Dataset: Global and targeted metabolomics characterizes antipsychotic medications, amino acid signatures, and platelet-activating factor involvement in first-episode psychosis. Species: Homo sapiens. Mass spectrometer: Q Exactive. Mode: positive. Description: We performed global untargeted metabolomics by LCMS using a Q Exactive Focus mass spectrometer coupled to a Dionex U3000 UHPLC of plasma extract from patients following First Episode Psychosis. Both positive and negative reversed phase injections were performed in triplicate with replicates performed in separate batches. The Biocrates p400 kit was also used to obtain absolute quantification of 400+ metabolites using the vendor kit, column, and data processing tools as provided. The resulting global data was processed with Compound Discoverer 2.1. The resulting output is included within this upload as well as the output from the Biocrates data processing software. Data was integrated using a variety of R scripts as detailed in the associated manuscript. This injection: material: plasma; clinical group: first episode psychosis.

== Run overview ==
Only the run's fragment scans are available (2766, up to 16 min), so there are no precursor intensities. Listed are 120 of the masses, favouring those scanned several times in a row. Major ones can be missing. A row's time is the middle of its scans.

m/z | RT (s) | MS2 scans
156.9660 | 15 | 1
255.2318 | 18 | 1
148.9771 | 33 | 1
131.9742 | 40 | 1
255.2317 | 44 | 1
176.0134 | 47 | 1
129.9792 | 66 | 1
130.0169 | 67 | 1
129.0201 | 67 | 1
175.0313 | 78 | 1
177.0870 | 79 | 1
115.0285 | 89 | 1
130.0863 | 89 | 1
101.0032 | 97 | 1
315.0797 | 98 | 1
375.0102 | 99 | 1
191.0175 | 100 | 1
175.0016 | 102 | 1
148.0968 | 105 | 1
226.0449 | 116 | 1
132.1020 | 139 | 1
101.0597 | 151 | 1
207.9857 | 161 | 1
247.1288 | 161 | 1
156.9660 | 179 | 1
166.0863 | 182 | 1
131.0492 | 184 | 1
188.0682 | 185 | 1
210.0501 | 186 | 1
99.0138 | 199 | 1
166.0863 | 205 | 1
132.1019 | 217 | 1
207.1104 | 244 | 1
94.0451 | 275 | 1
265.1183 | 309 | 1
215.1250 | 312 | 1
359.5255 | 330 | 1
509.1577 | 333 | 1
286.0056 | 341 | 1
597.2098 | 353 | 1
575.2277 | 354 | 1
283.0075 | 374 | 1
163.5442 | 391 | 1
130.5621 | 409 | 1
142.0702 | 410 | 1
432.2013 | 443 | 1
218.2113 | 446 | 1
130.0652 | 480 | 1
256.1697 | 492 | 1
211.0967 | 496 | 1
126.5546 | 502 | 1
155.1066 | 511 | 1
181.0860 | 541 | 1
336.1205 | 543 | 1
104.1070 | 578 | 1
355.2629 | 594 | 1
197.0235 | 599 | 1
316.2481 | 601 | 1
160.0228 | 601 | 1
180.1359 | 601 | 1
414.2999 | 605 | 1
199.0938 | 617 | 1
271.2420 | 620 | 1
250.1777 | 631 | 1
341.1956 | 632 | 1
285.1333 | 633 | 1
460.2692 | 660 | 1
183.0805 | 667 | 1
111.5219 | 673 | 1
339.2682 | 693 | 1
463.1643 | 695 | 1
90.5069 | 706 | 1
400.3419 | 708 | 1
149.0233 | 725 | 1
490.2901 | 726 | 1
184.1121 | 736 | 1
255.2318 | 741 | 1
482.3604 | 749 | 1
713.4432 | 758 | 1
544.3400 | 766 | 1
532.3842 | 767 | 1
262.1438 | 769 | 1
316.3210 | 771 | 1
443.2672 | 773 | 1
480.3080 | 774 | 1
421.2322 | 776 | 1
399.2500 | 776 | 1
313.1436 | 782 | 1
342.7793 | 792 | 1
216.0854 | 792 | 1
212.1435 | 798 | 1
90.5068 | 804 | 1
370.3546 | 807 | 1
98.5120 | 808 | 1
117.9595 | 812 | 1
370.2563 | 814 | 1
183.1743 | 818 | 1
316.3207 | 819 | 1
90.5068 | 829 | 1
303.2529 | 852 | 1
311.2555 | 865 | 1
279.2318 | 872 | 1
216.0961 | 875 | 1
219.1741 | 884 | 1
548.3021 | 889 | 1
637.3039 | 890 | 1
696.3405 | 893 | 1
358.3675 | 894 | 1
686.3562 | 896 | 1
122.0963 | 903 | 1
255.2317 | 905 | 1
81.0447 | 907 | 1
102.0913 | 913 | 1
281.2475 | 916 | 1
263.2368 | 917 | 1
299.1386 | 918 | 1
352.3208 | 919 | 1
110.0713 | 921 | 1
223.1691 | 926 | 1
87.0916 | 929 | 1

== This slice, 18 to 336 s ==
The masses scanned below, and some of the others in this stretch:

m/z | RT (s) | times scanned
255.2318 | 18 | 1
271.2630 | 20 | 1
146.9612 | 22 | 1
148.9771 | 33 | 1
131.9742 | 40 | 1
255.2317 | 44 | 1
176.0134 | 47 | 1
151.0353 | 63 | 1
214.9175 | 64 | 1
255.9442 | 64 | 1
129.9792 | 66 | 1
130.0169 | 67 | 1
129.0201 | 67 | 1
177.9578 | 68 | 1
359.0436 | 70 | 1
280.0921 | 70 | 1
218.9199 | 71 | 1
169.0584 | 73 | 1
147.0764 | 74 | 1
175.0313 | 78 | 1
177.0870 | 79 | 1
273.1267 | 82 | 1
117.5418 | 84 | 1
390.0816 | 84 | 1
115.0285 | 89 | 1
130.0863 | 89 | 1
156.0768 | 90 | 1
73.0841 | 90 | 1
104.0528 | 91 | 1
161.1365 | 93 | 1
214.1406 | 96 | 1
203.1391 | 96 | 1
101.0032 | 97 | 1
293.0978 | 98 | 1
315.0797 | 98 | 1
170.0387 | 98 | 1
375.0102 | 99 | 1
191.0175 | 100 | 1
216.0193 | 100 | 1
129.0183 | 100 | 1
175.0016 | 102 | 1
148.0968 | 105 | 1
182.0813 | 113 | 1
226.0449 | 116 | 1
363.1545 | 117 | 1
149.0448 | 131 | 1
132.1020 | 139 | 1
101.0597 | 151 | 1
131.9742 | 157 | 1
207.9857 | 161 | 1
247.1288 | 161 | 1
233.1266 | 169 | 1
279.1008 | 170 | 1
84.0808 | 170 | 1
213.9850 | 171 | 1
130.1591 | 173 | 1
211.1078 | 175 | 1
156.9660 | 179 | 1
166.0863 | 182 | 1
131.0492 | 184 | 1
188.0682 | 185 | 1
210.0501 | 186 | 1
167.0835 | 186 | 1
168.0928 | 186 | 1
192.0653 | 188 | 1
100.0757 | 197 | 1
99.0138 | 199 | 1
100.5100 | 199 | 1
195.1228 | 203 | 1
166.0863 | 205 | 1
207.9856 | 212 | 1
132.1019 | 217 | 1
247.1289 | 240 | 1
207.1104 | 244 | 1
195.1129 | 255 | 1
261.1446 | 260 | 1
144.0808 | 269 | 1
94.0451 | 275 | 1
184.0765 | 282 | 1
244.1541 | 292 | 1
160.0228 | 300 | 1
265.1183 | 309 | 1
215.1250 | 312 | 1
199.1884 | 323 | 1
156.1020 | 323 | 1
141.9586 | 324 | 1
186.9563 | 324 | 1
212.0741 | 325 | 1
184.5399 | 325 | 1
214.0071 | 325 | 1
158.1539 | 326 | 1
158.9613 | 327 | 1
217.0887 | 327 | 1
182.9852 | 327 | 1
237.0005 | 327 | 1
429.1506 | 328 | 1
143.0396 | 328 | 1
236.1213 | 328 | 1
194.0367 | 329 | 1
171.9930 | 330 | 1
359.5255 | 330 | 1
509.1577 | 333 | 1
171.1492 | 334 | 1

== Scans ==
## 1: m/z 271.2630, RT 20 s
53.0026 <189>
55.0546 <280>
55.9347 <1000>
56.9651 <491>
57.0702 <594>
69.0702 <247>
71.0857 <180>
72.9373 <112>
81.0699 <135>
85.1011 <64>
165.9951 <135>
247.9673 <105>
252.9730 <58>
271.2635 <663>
The ion is C17H35O2+.

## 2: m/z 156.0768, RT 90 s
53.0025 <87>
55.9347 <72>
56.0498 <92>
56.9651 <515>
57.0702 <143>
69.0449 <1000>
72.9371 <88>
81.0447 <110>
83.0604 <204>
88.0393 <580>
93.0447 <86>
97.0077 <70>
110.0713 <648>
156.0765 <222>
C6H9N3O2, [M+H]+: 3-(1-Pyrazolyl)-alanine or an isomer (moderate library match). C(N)(Cn1cccn1)C(=O)O. (Carboxylic acids and derivatives).
Annotated peaks: 69.0449 C3H5N2+; 81.0447 C4H5N2+; 83.0604 C4H7N2+; 88.0393 C3H6NO2+; 110.0713 C5H8N3+; 156.0765 C6H10N3O2+ precursor

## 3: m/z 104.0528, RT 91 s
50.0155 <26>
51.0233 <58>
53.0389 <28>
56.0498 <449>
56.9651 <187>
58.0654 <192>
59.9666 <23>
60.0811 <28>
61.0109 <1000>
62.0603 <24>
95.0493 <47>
The ion is C4H10NS+. May be an in-source fragment.
Annotated peaks: 51.0233 C4H3+; 56.0498 C3H6N+; 58.0654 C3H8N+; 61.0109 C2H5S+

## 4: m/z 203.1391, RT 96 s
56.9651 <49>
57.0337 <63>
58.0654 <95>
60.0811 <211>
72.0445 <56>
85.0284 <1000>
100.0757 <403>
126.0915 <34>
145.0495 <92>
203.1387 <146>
The ion is C9H19N2O3+.
Annotated peaks: 57.0337 C3H5O+; 58.0654 C3H8N+; 60.0811 C3H10N+; 72.0445 C3H6NO+; 85.0284 C4H5O2+; 100.0757 C5H10NO+; 203.1387 C9H19N2O3+ precursor

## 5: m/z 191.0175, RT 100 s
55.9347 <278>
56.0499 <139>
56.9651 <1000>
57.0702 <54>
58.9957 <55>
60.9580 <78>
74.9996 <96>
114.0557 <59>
The ion is C5H4N4NaO3+. Another ion of the same compound would help confirm this. Some main peaks are unassigned, so the spectrum may be mixed.

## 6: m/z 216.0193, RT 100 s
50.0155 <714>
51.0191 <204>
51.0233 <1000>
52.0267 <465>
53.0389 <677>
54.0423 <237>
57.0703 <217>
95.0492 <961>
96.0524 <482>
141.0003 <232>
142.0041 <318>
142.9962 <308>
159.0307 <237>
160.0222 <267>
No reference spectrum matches. No formula scored well. Low-mass fragments fit 53.0389 C4H5+, 51.0233 C4H3+.

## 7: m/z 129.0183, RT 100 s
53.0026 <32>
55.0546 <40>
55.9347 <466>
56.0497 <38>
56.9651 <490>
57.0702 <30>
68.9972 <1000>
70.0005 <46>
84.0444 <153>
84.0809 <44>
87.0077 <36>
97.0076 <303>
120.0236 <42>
Best ion formula, uncertain: C5H5O4+. A better scan would help confirm this. Some main peaks are unassigned, so the spectrum may be mixed.

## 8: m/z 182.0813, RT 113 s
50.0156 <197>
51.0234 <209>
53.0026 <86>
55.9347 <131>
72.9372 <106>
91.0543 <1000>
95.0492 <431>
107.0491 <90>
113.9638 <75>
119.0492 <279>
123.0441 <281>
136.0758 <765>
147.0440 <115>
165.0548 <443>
Tentative: Tyrosine (C9H11NO3, [M+H]+), NC(Cc1ccc(O)cc1)C(=O)O, or a close isomer. Compound class: Carboxylic acids and derivatives.
Annotated peaks: 91.0543 C7H7+; 95.0492 C6H7O+; 107.0491 C7H7O+; 119.0492 C8H7O+; 123.0441 C7H7O2+; 136.0758 C8H10NO+; 147.0440 C9H7O2+; 165.0548 C9H9O3+

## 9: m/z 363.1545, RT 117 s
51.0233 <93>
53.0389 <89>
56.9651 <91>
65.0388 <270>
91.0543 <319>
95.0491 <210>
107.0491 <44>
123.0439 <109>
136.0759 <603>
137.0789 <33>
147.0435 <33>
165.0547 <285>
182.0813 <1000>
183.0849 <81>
Comes out with scan 8, and together they fit one molecule, C9H11NO3, as [M+H]+ there and [2M+H]+ here. So this ion is probably C18H23N2O6+.
Annotated peaks: 51.0233 C4H3+; 53.0389 C4H5+; 65.0388 C5H5+; 91.0543 C7H7+; 95.0491 C6H7O+; 107.0491 C7H7O+; 123.0439 C7H7O2+; 136.0759 C8H10NO+; 165.0547 C9H9O3+; 182.0813 C9H12NO3+

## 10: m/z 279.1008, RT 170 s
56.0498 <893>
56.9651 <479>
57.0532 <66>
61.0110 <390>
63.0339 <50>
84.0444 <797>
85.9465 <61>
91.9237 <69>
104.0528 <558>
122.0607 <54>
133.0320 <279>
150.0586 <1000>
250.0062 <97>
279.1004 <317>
Level 3: C10H18N2O5S | [M+H]+ | gamma-Glutamylmethionine or isomer | CSCCC(N=C(O)CCC(N)C(=O)O)C(=O)O. Compound class: Carboxylic acids and derivatives.
Annotated peaks: 56.0498 C3H6N+; 61.0110 C2H5S+; 84.0444 C4H6NO+; 104.0528 C4H10NS+; 122.0607 C7H8NO+; 133.0320 C5H9O2S+; 150.0586 C5H12NO2S+; 279.1004 C10H19N2O5S+ precursor

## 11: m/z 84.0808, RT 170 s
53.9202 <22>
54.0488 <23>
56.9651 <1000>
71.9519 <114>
Best ion formula, uncertain: C5H10N+. Some main peaks are unassigned, so the spectrum may be mixed.

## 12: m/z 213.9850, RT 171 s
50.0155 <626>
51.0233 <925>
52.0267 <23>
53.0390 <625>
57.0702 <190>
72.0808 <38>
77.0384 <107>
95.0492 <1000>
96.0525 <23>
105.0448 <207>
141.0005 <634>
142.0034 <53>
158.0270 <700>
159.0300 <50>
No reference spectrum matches. No formula scored well.

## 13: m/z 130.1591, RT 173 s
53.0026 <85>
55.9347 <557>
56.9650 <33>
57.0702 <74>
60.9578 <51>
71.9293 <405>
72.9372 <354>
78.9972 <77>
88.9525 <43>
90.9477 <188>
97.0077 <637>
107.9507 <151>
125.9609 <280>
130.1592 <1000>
Best ion formula, uncertain: C8H20N+. This spectrum alone may not be enough to confirm it. Some main peaks are unassigned, so the spectrum may be mixed.

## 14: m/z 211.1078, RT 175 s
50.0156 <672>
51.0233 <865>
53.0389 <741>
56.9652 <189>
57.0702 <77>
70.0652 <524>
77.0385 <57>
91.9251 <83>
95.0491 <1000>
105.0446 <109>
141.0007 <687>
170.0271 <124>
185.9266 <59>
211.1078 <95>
Best ion formula, uncertain: C10H15N2O3+.
Annotated peaks: 50.0156 C4H2+•; 51.0233 C4H3+; 53.0389 C4H5+; 57.0702 C4H9+; 70.0652 C4H8N+; 77.0385 C6H5+; 95.0491 C6H7O+; 105.0446 C6H5N2+; 211.1078 C10H15N2O3+ precursor

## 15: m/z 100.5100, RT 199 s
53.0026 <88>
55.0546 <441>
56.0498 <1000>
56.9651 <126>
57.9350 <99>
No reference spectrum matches. No formula scored well.

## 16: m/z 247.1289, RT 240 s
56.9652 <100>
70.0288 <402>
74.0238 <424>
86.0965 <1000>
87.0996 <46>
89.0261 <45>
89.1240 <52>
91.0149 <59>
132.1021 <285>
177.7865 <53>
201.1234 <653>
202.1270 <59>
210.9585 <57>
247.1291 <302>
Ion C10H19N2O5+, likely [M+H]+ of C10H18N2O5; structure open.
Chance of each structure for C10H18N2O5 [M+H]+: beta-Aspartylleucine, CC(C)CC(NC(=O)CC(N)C(=O)O)C(=O)O, p=43%; Asp-Ile, CCC(C)C(NC(=O)C(N)CC(=O)O)C(=O)O, p=3%; other, p=54%
Annotated peaks: 70.0288 C3H4NO+; 74.0238 C2H4NO2+; 86.0965 C5H12N+; 132.1021 C6H14NO2+; 201.1234 C9H17N2O3+; 247.1291 C10H19N2O5+ precursor

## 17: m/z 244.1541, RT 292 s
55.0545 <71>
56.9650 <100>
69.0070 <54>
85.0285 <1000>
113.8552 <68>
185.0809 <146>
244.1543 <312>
The ion is C12H22NO4+. Class: Fatty Acyls.
Annotated peaks: 55.0545 C4H7+; 85.0285 C4H5O2+; 185.0809 C9H13O4+; 244.1543 C12H22NO4+ precursor

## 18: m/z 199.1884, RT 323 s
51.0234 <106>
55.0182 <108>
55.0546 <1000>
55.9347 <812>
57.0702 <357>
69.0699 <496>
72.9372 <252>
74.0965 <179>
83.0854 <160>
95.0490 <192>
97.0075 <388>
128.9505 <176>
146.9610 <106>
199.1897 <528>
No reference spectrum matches. No formula scored well. Low-mass fragments fit 74.0965 C4H12N+.

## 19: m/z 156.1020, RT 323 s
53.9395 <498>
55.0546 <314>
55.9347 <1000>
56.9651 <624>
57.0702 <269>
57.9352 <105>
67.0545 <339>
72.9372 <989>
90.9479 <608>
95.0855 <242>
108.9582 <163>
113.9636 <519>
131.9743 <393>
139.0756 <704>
The ion is C8H14NO2+. A better scan would help confirm this. Some main peaks are unassigned, so the spectrum may be mixed.

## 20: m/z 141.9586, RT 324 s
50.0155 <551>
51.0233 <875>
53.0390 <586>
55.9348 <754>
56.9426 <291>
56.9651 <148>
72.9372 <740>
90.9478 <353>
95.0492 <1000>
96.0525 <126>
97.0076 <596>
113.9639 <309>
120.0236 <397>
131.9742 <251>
Reads as iron adduct ion (FeC3H4NO2+).

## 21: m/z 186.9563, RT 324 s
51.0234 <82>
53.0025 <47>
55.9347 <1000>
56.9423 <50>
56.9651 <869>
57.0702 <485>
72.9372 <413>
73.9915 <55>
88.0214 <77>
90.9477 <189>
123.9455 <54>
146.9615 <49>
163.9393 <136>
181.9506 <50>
Reads as inorganic or metal-containing ion.

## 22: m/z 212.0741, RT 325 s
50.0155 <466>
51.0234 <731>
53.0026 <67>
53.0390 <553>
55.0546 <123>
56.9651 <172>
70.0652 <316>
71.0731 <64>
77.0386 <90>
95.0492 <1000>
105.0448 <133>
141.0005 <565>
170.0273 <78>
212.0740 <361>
Best ion formula, uncertain: C10H14NO2S+.
Chance of each structure for C10H13NO2S [M+H]+: 1-(benzenesulfonyl)pyrrolidine, O=S(=O)(c1ccccc1)N1CCCC1, p=44%; other, p=56%
Annotated peaks: 50.0155 C4H2+•; 51.0234 C4H3+; 53.0026 C3HO+; 53.0390 C4H5+; 55.0546 C4H7+; 70.0652 C4H8N+; 77.0386 C6H5+; 95.0492 C6H7O+; 141.0005 C6H5O2S+; 170.0273 C7H8NO2S+; 212.0740 C10H14NO2S+ precursor

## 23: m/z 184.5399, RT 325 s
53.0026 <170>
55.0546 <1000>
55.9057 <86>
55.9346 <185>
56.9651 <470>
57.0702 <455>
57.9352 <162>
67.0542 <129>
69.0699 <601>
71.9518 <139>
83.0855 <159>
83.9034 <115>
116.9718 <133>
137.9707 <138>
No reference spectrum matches. No formula scored well.

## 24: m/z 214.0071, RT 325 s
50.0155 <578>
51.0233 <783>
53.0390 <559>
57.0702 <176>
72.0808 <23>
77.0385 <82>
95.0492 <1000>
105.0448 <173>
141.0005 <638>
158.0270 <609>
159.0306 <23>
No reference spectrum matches. No formula scored well.

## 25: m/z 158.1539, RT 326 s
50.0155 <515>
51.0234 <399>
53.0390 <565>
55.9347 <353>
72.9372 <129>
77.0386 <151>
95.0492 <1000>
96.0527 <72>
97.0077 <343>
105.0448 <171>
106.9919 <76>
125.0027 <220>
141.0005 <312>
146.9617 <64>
Best ion formula, uncertain: C9H20NO+. This spectrum alone may not be enough to confirm it. Some main peaks are unassigned, so the spectrum may be mixed.

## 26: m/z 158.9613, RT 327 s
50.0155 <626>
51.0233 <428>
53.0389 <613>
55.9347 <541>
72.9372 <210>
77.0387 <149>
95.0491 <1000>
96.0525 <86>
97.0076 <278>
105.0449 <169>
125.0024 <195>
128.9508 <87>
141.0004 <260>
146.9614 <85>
Reads as salt cluster ion. A better scan would help confirm this.

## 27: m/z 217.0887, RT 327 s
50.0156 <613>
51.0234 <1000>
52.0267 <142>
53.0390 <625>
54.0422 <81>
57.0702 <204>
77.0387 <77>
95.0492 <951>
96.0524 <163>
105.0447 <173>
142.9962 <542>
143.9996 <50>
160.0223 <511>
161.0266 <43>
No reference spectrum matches. Ranked ion formulas (unconfirmed): C10H17O3S+, score 0.18. Low-mass fragments fit 95.0492 C6H7O+, 57.0702 C4H9+, 53.0390 C4H5+, 51.0234 C4H3+.

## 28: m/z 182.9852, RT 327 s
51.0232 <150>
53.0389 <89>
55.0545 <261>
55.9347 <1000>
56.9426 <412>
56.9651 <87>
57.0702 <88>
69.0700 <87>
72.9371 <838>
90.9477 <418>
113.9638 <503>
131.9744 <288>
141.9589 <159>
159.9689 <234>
Reads as inorganic or metal-containing ion.

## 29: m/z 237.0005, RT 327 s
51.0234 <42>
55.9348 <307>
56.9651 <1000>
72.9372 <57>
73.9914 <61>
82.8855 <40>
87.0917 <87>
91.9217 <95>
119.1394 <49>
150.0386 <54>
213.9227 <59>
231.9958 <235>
Reads as inorganic or metal-containing ion.

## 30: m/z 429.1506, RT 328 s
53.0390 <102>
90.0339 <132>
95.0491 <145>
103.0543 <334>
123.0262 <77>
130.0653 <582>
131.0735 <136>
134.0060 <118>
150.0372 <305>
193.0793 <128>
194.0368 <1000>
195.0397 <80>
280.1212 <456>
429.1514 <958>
[M+H]+ of C22H25ClN4OS; best candidate, uncertain: CSc1ccccc1C(=N)N1CCN(CCc2cc3c(cc2Cl)NC(=O)C3)CC1. Class: Indoles and derivatives.
Chance of each structure for C22H25ClN4OS [M+H]+: CSc1ccccc1C(=N)N1CCN(CCc2cc3c(cc2Cl)NC(=O)C3)CC1, p=66%; other, p=34%
Annotated peaks: 53.0390 C4H5+; 90.0339 C6H4N+; 95.0491 C6H7O+; 103.0543 C8H7+; 123.0262 C7H7S+; 130.0653 C9H8N+; 131.0735 C9H9N+•; 134.0060 C7H4NS+; 150.0372 C8H8NS+; 193.0793 C10H13N2S+; 194.0368 C10H9ClNO+; 280.1212 C14H19ClN3O+; 429.1514 C22H26ClN4OS+ precursor

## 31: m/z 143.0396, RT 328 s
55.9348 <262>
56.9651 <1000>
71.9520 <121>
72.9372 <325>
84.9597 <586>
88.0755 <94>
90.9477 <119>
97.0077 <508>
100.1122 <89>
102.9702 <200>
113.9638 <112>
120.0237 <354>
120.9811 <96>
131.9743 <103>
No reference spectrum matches. No formula scored well.

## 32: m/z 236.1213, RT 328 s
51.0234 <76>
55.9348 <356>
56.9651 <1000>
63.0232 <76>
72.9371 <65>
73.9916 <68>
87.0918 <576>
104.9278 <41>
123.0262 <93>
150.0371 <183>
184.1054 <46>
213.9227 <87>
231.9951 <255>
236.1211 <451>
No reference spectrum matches. No formula scored well. Low-mass fragments fit 63.0232 C5H3+, 51.0234 C4H3+.

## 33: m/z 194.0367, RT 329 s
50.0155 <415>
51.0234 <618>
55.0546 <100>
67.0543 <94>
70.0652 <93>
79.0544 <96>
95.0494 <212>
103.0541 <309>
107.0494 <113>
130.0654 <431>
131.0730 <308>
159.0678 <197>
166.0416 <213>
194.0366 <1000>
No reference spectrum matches. Ranked ion formulas (unconfirmed): C10H9ClNO+, score 0.89. Under C10H9ClNO+: fragments: 166.0416 C9H9ClN+, 130.0654 C9H8N+, 107.0494 C7H7O+, 103.0541 C8H7+, 95.0494 C6H7O+, 79.0544 C6H7+, 67.0543 C5H7+, 55.0546 C4H7+, 51.0234 C4H3+. Neutral losses: CO to 166.0416.

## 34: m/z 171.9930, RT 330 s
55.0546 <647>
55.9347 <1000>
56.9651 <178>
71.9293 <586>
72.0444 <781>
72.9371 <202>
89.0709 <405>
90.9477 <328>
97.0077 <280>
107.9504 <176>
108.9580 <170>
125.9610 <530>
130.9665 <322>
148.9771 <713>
Reads as inorganic or metal-containing ion.

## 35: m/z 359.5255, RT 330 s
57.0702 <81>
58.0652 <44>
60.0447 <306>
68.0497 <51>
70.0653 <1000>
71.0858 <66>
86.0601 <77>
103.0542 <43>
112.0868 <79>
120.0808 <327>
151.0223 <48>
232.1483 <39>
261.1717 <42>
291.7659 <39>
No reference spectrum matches. No formula scored well. Low-mass fragments fit 120.0808 C8H10N+, 112.0868 C5H10N3+, 86.0601 C4H8NO+, 71.0858 C5H11+, 70.0653 C4H8N+, 68.0497 C4H6N+, 60.0447 C2H6NO+, 57.0702 C4H9+.

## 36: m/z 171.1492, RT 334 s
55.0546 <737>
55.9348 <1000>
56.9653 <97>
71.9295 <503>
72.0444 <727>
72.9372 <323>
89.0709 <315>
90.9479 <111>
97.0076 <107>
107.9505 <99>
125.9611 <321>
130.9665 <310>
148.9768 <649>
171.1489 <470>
The ion is C9H19N2O+. A better scan would help confirm this. Some main peaks are unassigned, so the spectrum may be mixed.

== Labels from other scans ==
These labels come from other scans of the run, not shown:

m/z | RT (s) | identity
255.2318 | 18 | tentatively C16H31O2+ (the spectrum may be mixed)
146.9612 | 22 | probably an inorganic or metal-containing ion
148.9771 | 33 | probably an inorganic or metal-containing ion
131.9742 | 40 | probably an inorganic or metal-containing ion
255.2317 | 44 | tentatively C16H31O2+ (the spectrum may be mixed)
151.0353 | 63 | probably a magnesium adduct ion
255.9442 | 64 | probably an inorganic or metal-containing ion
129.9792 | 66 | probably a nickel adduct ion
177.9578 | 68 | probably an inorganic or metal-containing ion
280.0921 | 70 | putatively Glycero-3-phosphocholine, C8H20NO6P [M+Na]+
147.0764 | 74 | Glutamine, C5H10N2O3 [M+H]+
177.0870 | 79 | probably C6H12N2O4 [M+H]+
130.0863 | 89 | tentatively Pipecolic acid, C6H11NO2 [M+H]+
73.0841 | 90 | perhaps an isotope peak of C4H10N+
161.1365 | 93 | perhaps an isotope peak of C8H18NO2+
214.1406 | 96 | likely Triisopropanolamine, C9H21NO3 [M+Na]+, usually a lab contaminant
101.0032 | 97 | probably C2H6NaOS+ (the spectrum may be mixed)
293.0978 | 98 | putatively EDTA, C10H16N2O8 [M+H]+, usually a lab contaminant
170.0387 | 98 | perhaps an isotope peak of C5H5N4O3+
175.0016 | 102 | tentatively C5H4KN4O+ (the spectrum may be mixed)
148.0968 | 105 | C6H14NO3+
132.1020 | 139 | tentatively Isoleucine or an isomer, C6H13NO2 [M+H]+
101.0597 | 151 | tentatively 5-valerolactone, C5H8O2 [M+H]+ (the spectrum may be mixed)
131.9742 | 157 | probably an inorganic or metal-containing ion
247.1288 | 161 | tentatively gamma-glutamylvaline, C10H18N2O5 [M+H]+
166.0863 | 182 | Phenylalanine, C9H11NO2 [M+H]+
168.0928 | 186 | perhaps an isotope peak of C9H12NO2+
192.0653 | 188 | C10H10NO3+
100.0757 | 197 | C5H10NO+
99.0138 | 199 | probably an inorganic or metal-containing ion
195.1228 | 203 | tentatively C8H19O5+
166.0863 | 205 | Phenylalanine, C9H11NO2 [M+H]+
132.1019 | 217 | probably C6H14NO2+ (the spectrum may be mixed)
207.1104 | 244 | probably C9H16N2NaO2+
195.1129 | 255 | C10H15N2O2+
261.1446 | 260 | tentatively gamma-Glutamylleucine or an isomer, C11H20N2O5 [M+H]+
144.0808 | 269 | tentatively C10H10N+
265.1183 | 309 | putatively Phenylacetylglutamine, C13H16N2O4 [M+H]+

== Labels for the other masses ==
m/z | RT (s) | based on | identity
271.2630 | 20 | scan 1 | probably C17H35O2+
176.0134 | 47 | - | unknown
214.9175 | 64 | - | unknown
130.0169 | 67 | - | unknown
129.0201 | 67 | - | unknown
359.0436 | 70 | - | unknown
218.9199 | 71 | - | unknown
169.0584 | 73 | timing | probably [M+Na]+ of the molecule that gives 147.0764 (Glutamine)
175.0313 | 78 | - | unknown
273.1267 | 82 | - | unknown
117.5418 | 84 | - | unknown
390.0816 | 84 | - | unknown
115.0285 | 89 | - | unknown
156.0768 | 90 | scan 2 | tentatively 3-(1-Pyrazolyl)-alanine or an isomer, C6H9N3O2 [M+H]+
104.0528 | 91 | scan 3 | C4H10NS+
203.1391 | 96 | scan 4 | C9H19N2O3+
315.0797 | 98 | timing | probably [M+Na]+ of the molecule that gives 293.0978 (putatively EDTA), usually a lab contaminant
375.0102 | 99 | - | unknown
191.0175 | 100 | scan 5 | probably C5H4N4NaO3+ (the spectrum may be mixed)
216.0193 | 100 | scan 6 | unknown
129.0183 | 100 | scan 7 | tentatively C5H5O4+ (the spectrum may be mixed)
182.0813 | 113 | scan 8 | tentatively Tyrosine or an isomer, C9H11NO3 [M+H]+
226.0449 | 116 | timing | probably [M+2Na-H]+ of the molecule that gives 182.0813 (tentatively Tyrosine or an isomer)
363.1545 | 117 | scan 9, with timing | probably [2M+H]+ of the molecule that gives 182.0813 (tentatively Tyrosine or an isomer)
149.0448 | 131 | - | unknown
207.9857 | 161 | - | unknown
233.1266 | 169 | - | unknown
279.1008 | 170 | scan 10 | tentatively gamma-Glutamylmethionine or an isomer, C10H18N2O5S [M+H]+
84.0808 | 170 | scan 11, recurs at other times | tentatively C5H10N+ (the spectrum may be mixed) (perhaps background, or a peak's tail)
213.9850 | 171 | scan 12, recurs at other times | unknown (perhaps background, or a peak's tail)
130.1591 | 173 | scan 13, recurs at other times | tentatively C8H20N+ (the spectrum may be mixed) (perhaps background, or a peak's tail)
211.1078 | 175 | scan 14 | tentatively C10H15N2O3+
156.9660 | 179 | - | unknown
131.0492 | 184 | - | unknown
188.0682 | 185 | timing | probably [M+Na]+ of the molecule that gives 166.0863 (Phenylalanine)
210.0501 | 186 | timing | probably [M+2Na-H]+ of the molecule that gives 166.0863 (Phenylalanine)
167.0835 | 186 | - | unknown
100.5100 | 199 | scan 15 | unknown
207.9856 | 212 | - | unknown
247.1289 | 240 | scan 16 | probably C10H18N2O5 [M+H]+
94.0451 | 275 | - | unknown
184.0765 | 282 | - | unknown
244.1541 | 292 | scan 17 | C12H22NO4+
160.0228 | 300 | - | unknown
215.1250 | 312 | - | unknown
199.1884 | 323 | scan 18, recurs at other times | unknown (perhaps background, or a peak's tail)
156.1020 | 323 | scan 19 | probably C8H14NO2+ (the spectrum may be mixed)
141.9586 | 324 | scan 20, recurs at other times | probably an iron adduct ion (perhaps background, or a peak's tail)
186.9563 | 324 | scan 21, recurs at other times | probably an inorganic or metal-containing ion (perhaps background, or a peak's tail)
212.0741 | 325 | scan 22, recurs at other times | tentatively C10H14NO2S+ (perhaps background, or a peak's tail)
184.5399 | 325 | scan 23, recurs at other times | unknown (perhaps background, or a peak's tail)
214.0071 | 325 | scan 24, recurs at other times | unknown (perhaps background, or a peak's tail)
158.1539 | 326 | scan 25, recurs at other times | tentatively C9H20NO+ (the spectrum may be mixed) (perhaps background, or a peak's tail)
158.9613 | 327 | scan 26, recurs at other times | probably a salt cluster ion (perhaps background, or a peak's tail)
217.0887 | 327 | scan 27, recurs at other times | unknown (perhaps background, or a peak's tail)
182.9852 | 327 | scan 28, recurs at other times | probably an inorganic or metal-containing ion (perhaps background, or a peak's tail)
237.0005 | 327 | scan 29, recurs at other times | probably an inorganic or metal-containing ion (perhaps background, or a peak's tail)
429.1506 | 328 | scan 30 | tentatively CSc1ccccc1C(=N)N1CCN(CCc2cc3c(cc2Cl)NC(=O)C3)CC1, C22H25ClN4OS [M+H]+
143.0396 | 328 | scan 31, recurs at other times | unknown (perhaps background, or a peak's tail)
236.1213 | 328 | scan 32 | unknown
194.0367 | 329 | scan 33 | unknown
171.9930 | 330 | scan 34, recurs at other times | probably an inorganic or metal-containing ion (perhaps background, or a peak's tail)
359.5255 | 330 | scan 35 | unknown
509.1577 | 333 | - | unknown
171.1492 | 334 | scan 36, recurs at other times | probably C9H19N2O+ (the spectrum may be mixed) (perhaps background, or a peak's tail)

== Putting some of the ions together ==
- At 74 s, 2 masses probably come from one molecule, Glutamine (C5H10N2O3): 147.0764 [M+H]+ and 169.0584 [M+Na]+.
- At 98 s, 2 masses probably come from one molecule, putatively EDTA (C10H16N2O8), usually a lab contaminant: 293.0978 [M+H]+ and 315.0797 [M+Na]+.
- At 113 s, 3 masses probably come from one molecule, tentatively Tyrosine or an isomer (C9H11NO3): 182.0813 [M+H]+, 226.0449 [M+2Na-H]+ and 363.1545 [2M+H]+.
- At 182 s, 3 masses probably come from one molecule, Phenylalanine (C9H11NO2): 166.0863 [M+H]+, 188.0682 [M+Na]+ and 210.0501 [M+2Na-H]+.